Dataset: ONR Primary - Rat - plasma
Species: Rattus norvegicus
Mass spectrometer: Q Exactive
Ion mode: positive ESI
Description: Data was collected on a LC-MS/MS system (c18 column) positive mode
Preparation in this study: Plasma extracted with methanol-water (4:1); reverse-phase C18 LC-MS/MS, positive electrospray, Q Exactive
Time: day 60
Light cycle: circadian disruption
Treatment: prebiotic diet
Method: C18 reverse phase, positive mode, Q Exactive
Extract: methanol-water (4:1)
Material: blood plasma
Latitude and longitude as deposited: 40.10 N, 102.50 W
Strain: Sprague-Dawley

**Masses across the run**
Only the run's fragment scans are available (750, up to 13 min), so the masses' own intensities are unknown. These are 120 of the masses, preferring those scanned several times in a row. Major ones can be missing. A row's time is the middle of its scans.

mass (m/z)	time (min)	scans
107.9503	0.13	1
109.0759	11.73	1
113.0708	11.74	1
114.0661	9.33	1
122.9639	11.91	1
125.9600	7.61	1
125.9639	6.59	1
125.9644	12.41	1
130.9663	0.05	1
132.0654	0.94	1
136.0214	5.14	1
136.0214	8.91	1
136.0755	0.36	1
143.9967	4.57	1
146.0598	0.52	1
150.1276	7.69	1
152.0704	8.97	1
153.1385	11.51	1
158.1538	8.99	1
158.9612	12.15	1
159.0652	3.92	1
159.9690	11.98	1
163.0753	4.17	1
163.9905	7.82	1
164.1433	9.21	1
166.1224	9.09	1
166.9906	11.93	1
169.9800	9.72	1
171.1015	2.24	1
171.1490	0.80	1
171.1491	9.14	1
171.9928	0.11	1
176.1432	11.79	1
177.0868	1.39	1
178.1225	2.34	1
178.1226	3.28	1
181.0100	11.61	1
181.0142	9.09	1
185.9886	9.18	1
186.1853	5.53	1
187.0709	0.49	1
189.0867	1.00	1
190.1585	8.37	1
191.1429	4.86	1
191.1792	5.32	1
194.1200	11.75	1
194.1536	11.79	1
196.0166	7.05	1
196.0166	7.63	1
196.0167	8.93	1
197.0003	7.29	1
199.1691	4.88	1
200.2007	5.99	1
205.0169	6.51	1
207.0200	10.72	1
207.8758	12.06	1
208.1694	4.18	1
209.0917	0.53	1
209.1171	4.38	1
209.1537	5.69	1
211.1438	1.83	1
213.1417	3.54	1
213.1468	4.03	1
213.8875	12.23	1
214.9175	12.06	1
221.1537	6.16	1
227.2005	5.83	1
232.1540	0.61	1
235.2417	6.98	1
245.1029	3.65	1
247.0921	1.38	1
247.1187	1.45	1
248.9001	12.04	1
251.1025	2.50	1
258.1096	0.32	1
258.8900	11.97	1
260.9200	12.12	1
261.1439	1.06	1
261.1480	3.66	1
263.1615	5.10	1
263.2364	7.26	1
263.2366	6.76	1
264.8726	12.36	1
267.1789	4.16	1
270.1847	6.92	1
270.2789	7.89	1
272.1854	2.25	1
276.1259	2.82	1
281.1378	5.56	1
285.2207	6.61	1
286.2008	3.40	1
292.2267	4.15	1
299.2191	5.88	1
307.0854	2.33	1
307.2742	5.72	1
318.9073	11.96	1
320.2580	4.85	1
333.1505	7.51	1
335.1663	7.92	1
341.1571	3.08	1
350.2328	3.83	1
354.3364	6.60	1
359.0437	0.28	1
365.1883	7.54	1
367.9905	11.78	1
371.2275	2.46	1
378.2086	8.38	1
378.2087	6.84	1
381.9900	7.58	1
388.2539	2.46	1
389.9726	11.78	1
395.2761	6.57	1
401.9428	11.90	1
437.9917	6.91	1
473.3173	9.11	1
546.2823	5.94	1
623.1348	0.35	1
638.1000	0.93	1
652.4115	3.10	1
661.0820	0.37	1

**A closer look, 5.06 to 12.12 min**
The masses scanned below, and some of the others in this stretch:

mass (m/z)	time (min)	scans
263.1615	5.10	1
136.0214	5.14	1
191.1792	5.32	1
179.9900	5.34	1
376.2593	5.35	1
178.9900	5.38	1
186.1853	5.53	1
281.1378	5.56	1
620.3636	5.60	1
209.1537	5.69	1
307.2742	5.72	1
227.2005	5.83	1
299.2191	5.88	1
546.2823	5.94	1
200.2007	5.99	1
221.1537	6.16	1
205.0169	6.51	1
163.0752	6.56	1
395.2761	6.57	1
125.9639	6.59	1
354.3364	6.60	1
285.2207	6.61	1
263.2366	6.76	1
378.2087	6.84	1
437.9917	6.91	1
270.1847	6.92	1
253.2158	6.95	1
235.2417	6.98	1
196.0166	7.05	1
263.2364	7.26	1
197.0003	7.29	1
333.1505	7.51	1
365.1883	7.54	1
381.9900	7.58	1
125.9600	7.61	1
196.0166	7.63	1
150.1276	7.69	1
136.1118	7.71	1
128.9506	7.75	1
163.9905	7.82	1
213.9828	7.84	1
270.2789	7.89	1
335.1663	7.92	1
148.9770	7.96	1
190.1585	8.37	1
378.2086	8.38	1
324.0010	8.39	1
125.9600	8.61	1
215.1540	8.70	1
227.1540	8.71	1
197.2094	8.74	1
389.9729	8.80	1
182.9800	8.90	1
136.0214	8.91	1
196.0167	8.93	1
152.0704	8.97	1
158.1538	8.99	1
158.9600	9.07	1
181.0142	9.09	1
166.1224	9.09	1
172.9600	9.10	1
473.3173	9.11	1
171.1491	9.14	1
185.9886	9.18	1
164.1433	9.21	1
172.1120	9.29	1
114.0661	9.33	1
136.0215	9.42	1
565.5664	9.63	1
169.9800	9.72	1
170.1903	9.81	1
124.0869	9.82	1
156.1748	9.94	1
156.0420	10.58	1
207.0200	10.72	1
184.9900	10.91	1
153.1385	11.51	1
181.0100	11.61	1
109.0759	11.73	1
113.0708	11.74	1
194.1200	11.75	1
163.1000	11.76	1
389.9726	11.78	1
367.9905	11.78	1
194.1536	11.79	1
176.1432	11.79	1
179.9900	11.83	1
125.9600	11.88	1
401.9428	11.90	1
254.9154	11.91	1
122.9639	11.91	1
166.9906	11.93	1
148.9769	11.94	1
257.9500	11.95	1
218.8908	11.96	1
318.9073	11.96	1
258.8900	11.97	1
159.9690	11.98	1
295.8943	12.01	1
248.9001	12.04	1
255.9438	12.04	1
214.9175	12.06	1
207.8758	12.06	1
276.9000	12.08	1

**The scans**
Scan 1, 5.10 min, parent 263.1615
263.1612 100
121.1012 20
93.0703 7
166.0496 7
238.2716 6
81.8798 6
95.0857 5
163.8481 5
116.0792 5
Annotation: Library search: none. Formula: undetermined. Small ions: 121.1012 C9H13+, 95.0857 C7H11+, 93.0703 C7H9+.

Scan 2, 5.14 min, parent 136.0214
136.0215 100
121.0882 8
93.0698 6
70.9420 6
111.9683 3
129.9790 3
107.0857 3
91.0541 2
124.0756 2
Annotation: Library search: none. Formula: undetermined.

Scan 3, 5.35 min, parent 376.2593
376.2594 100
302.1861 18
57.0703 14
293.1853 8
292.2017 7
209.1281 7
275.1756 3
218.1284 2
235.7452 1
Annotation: Likely CC(C)(C)C(=O)Nc1cc(NC(=O)C(C)(C)C)cc(NC(=O)C(C)(C)C)c1 (C21H33N3O3, [M+H]+). (p = 0.75).
Candidates for C21H33N3O3 [M+H]+, with the chance of each:
- CC(C)(C)C(=O)Nc1cc(NC(=O)C(C)(C)C)cc(NC(=O)C(C)(C)C)c1 (0.75)
- not listed (0.25)
Annotated peaks:
- 376.2594: precursor
- 302.1861: C17H24N3O2+
- 293.1853: C16H25N2O3+
- 292.2017: C16H26N3O2+ (*Nc1cc(NC(=O)C(C)(C)C)cc(NC(=O)C(C)(C)C)c1)
- 275.1756: C16H23N2O2+ (*c1cc(NC(=O)C(C)(C)C)cc(NC(=O)C(C)(C)C)c1)
- 218.1284: C12H16N3O+
- 209.1281: C11H17N2O2+
- 57.0703: C4H9+ (*C(C)(C)C)

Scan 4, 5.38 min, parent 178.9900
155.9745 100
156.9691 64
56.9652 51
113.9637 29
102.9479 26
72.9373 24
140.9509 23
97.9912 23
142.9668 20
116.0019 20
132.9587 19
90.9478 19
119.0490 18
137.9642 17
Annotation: Likely inorganic or metal-containing ion. (p = 0.80)

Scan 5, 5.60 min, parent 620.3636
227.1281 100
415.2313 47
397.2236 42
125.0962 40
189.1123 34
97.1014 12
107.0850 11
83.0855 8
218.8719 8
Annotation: Ion formula probably C30H54NO12+.
Annotated peaks:
- 415.2313: C21H35O8+
- 397.2236: C21H33O7+
- 227.1281: C12H19O4+
- 189.1123: C9H17O4+
- 125.0962: C8H13O+
- 107.0850: C8H11+
- 97.1014: C7H13+
- 83.0855: C6H11+

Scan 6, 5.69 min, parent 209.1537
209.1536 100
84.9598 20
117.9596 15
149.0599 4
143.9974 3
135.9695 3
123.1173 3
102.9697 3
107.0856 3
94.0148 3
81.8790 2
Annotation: Likely inorganic or metal-containing ion. This scan alone may not settle the call. (p = 0.78)

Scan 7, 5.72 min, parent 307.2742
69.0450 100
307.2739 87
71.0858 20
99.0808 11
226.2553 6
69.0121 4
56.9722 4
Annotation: Ion C19H35N2O+, likely [M+H]+ of C19H34N2O; structure open. This scan alone may not settle the call. (p = 0.78).
Candidates for C19H34N2O [M+H]+, with the chance of each:
- 16-imidazol-1-ylhexadecanal, O=CCCCCCCCCCCCCCCCn1ccnc1 (0.18)
- not listed (0.82)
Annotated peaks:
- 307.2739: precursor
- 99.0808: C6H11O+
- 71.0858: C5H11+
- 69.0450: C3H5N2+

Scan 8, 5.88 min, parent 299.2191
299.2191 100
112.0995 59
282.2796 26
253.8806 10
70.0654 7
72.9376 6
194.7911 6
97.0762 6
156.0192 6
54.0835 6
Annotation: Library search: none. Formula: undetermined. Small ions: 97.0762 C5H9N2+, 70.0654 C4H8N+.

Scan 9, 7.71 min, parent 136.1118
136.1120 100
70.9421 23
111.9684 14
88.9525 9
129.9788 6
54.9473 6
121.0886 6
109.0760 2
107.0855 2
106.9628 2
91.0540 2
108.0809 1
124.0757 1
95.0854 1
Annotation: The ion is C9H14N+.

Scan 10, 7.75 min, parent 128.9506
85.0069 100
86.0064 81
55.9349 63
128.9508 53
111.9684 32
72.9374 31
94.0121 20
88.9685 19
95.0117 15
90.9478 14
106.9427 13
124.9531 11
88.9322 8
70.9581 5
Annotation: Likely inorganic or metal-containing ion. (p = 0.80)

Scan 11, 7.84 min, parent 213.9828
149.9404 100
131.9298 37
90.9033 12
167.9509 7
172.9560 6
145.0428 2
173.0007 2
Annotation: Likely inorganic or metal-containing ion. (p = 0.80)

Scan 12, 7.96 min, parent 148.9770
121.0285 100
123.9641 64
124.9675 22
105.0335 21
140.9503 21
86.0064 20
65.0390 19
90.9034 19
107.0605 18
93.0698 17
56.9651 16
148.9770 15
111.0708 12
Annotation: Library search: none. Formula: undetermined.

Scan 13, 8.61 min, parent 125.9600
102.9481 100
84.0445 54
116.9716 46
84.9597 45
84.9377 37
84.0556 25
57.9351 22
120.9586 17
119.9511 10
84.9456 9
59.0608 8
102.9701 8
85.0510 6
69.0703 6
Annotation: Likely inorganic or metal-containing ion. (p = 0.80)

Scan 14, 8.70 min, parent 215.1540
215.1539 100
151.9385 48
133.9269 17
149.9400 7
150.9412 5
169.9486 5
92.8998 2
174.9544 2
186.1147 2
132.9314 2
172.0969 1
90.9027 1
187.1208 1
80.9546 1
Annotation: Likely inorganic or metal-containing ion. (p = 0.80)

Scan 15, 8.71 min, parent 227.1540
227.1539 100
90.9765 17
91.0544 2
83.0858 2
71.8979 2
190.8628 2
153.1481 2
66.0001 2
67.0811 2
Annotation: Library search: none. Formula: undetermined. Small ions: 91.0544 C7H7+, 83.0858 C6H11+.

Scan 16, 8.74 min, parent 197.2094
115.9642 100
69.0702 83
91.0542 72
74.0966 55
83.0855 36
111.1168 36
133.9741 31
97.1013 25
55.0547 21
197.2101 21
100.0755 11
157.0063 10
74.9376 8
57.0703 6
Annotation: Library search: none. Formula: undetermined.

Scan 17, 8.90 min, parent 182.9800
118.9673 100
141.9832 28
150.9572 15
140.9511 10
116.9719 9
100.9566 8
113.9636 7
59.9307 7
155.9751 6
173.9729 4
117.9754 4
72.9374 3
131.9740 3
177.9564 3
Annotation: Likely inorganic or metal-containing ion. (p = 0.80)

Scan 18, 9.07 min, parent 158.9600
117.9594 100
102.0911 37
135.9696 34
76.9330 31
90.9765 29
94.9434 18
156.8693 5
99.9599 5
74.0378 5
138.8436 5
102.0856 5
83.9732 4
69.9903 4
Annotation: Likely inorganic or metal-containing ion. (p = 0.80)

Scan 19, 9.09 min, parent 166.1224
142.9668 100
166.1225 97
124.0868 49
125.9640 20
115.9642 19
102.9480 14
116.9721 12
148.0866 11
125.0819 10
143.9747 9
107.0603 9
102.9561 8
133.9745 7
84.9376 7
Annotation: Ion formula probably C10H16NO+. The call may need more than this one scan. Much of the strong signal is not assigned to this ion.

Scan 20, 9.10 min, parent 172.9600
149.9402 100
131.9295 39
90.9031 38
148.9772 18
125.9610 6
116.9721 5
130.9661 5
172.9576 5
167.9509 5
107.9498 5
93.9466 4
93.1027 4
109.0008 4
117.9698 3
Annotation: Likely inorganic or metal-containing ion. (p = 0.80)

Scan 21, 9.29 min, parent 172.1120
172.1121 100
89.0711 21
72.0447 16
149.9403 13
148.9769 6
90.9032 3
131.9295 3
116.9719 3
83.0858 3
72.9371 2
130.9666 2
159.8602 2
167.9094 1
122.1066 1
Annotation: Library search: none. Formula: undetermined.

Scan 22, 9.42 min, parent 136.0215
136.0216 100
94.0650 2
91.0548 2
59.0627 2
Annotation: Ion formula probably C7H6NS+.

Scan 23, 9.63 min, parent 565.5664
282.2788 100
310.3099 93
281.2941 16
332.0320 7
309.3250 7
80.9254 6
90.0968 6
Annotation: [M+H]+ of C36H72N2O2; probably N-[2-(hexadecanoylamino)ethyl]octadecanamide, CCCCCCCCCCCCCCCCCC(=O)NCCNC(=O)CCCCCCCCCCCCCCC or a near isomer. (p = 0.72).
Annotated peaks:
- 310.3099: C20H40NO+
- 309.3250: C20H41N2+
- 282.2788: C18H36NO+
- 281.2941: C18H37N2+

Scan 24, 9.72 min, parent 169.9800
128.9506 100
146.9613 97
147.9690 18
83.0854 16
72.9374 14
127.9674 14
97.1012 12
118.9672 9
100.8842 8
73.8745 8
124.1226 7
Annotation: Likely inorganic or metal-containing ion. (p = 0.80)

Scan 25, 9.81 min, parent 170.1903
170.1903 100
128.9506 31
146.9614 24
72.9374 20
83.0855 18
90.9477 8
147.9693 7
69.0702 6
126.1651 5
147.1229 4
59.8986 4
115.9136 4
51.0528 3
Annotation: Ion formula probably C11H24N+.

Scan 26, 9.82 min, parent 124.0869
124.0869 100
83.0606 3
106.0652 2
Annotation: The ion is C6H10N3+. This scan alone may not settle the call. (p = 0.93).
Annotated peaks:
- 124.0869: precursor
- 83.0606: C4H7N2+

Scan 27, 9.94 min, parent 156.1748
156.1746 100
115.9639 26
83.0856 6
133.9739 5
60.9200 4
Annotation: The ion is C10H22N+.

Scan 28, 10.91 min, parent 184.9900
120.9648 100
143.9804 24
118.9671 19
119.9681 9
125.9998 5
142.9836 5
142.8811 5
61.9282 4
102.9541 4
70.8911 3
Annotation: Likely inorganic or metal-containing ion. (p = 0.80)

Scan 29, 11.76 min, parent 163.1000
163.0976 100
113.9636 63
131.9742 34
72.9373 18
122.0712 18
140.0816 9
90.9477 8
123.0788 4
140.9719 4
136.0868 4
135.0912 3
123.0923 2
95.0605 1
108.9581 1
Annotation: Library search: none. Formula: undetermined.

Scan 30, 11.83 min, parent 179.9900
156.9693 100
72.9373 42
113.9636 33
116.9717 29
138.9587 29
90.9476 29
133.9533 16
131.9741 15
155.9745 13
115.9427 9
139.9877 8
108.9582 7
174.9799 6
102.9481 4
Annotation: Likely inorganic or metal-containing ion. (p = 0.80)

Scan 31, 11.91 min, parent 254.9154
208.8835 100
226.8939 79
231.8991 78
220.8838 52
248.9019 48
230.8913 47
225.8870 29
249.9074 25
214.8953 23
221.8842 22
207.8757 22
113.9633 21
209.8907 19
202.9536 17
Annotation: Likely inorganic or metal-containing ion. (p = 0.80)

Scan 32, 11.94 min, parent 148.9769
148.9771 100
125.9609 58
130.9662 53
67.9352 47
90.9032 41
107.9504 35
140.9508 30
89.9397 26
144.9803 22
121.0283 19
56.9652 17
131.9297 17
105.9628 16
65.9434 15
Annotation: Likely inorganic or metal-containing ion. (p = 0.80)

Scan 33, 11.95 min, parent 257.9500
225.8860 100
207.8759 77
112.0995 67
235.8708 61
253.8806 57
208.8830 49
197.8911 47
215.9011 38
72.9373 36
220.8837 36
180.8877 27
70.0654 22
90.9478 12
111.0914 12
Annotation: Likely inorganic or metal-containing ion. (p = 0.80)

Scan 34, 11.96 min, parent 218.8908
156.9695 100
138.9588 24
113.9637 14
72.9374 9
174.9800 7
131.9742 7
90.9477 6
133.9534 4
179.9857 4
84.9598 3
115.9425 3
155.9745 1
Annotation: Likely inorganic or metal-containing ion. (p = 0.80)

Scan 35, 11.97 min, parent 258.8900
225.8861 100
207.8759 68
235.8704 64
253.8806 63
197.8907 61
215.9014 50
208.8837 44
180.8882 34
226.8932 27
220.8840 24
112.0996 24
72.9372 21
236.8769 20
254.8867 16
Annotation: Likely inorganic or metal-containing ion. (p = 0.80)

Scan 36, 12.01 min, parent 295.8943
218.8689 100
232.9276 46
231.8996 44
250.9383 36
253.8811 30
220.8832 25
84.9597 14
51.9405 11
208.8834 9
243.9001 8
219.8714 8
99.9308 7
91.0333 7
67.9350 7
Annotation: Likely inorganic or metal-containing ion. (p = 0.65)

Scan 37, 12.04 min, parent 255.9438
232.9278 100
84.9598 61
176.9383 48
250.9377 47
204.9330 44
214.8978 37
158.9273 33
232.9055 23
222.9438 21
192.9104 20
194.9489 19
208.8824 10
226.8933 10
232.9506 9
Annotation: Likely inorganic or metal-containing ion. (p = 0.80)

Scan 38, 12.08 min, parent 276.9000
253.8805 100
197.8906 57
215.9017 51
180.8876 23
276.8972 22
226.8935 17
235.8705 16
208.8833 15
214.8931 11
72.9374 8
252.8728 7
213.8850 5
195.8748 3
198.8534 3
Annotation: Likely inorganic or metal-containing ion. (p = 0.80)

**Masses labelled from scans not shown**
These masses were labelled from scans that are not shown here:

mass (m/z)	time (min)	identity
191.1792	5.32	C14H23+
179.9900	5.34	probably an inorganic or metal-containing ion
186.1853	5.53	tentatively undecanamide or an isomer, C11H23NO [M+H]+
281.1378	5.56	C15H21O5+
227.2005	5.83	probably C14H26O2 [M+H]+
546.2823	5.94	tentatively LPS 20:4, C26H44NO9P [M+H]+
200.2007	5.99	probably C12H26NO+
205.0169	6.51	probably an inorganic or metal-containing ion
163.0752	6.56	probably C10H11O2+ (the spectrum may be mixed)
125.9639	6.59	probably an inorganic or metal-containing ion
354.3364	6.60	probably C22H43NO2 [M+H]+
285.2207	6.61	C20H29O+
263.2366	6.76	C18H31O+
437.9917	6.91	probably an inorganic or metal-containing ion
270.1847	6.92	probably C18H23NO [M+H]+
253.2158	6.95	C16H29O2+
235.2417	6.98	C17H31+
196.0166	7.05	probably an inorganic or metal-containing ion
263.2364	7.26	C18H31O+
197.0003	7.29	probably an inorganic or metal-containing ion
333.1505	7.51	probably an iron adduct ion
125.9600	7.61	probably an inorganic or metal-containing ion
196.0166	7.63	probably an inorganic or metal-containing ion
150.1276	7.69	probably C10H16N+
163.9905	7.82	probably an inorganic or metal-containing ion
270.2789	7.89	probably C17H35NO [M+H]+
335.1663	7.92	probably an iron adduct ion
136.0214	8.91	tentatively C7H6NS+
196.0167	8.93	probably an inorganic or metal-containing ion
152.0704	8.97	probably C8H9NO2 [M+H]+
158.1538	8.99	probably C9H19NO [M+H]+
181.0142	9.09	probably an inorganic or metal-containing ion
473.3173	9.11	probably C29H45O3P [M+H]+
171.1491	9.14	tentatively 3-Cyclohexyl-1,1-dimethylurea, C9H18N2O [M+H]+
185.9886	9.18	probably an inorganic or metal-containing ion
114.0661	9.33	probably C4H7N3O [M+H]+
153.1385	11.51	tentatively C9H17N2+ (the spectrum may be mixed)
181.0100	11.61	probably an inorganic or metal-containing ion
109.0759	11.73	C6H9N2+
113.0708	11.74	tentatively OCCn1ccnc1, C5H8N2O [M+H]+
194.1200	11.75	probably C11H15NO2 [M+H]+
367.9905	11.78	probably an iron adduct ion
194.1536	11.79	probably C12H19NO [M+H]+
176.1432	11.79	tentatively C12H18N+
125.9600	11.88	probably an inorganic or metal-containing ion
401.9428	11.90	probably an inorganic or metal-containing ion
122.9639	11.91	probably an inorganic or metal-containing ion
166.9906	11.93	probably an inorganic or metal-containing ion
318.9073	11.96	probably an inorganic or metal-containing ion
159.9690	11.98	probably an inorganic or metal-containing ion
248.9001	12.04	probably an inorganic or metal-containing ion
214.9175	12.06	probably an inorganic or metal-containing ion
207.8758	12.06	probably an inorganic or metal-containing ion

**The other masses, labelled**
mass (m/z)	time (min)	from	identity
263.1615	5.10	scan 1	unknown
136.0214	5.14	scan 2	unknown
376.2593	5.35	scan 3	likely CC(C)(C)C(=O)Nc1cc(NC(=O)C(C)(C)C)cc(NC(=O)C(C)(C)C)c1, C21H33N3O3 [M+H]+, usually a lab contaminant
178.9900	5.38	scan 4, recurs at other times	probably an inorganic or metal-containing ion (perhaps background, or a peak's tail)
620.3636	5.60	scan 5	tentatively C30H54NO12+
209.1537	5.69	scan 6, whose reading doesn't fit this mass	unknown
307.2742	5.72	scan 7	probably C19H34N2O [M+H]+
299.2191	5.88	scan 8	unknown
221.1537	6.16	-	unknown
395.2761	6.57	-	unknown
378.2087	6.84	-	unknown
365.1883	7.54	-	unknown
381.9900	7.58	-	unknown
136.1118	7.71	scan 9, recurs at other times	probably C9H14N+ (perhaps background, or a peak's tail)
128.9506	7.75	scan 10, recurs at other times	probably an inorganic or metal-containing ion (perhaps background, or a peak's tail)
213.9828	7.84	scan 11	probably an inorganic or metal-containing ion
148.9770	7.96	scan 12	unknown
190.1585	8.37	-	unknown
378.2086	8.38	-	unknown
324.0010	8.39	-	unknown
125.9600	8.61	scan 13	probably an inorganic or metal-containing ion
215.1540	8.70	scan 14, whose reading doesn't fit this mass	unknown
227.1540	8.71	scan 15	unknown
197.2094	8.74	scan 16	unknown
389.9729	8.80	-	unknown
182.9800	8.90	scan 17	probably an inorganic or metal-containing ion
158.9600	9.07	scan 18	probably an inorganic or metal-containing ion
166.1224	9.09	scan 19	tentatively C10H16NO+ (the spectrum may be mixed)
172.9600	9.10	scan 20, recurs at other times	probably an inorganic or metal-containing ion (perhaps background, or a peak's tail)
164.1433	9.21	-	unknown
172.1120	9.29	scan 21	unknown
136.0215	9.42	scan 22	tentatively C7H6NS+
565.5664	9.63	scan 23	likely N-[2-(hexadecanoylamino)ethyl]octadecanamide or an isomer, C36H72N2O2 [M+H]+, usually a lab contaminant
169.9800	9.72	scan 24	probably an inorganic or metal-containing ion
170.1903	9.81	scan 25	tentatively C11H24N+
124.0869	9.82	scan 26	probably C6H10N3+
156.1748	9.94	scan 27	probably C10H22N+
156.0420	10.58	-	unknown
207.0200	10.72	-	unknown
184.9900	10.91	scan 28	probably an inorganic or metal-containing ion
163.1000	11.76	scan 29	unknown
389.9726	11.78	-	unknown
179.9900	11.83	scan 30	probably an inorganic or metal-containing ion
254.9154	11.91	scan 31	probably an inorganic or metal-containing ion
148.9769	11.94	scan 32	probably an inorganic or metal-containing ion
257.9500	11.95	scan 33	probably an inorganic or metal-containing ion
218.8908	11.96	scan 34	probably an inorganic or metal-containing ion
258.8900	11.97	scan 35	probably an inorganic or metal-containing ion
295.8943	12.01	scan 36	probably an inorganic or metal-containing ion
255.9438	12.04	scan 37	probably an inorganic or metal-containing ion
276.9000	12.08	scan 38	probably an inorganic or metal-containing ion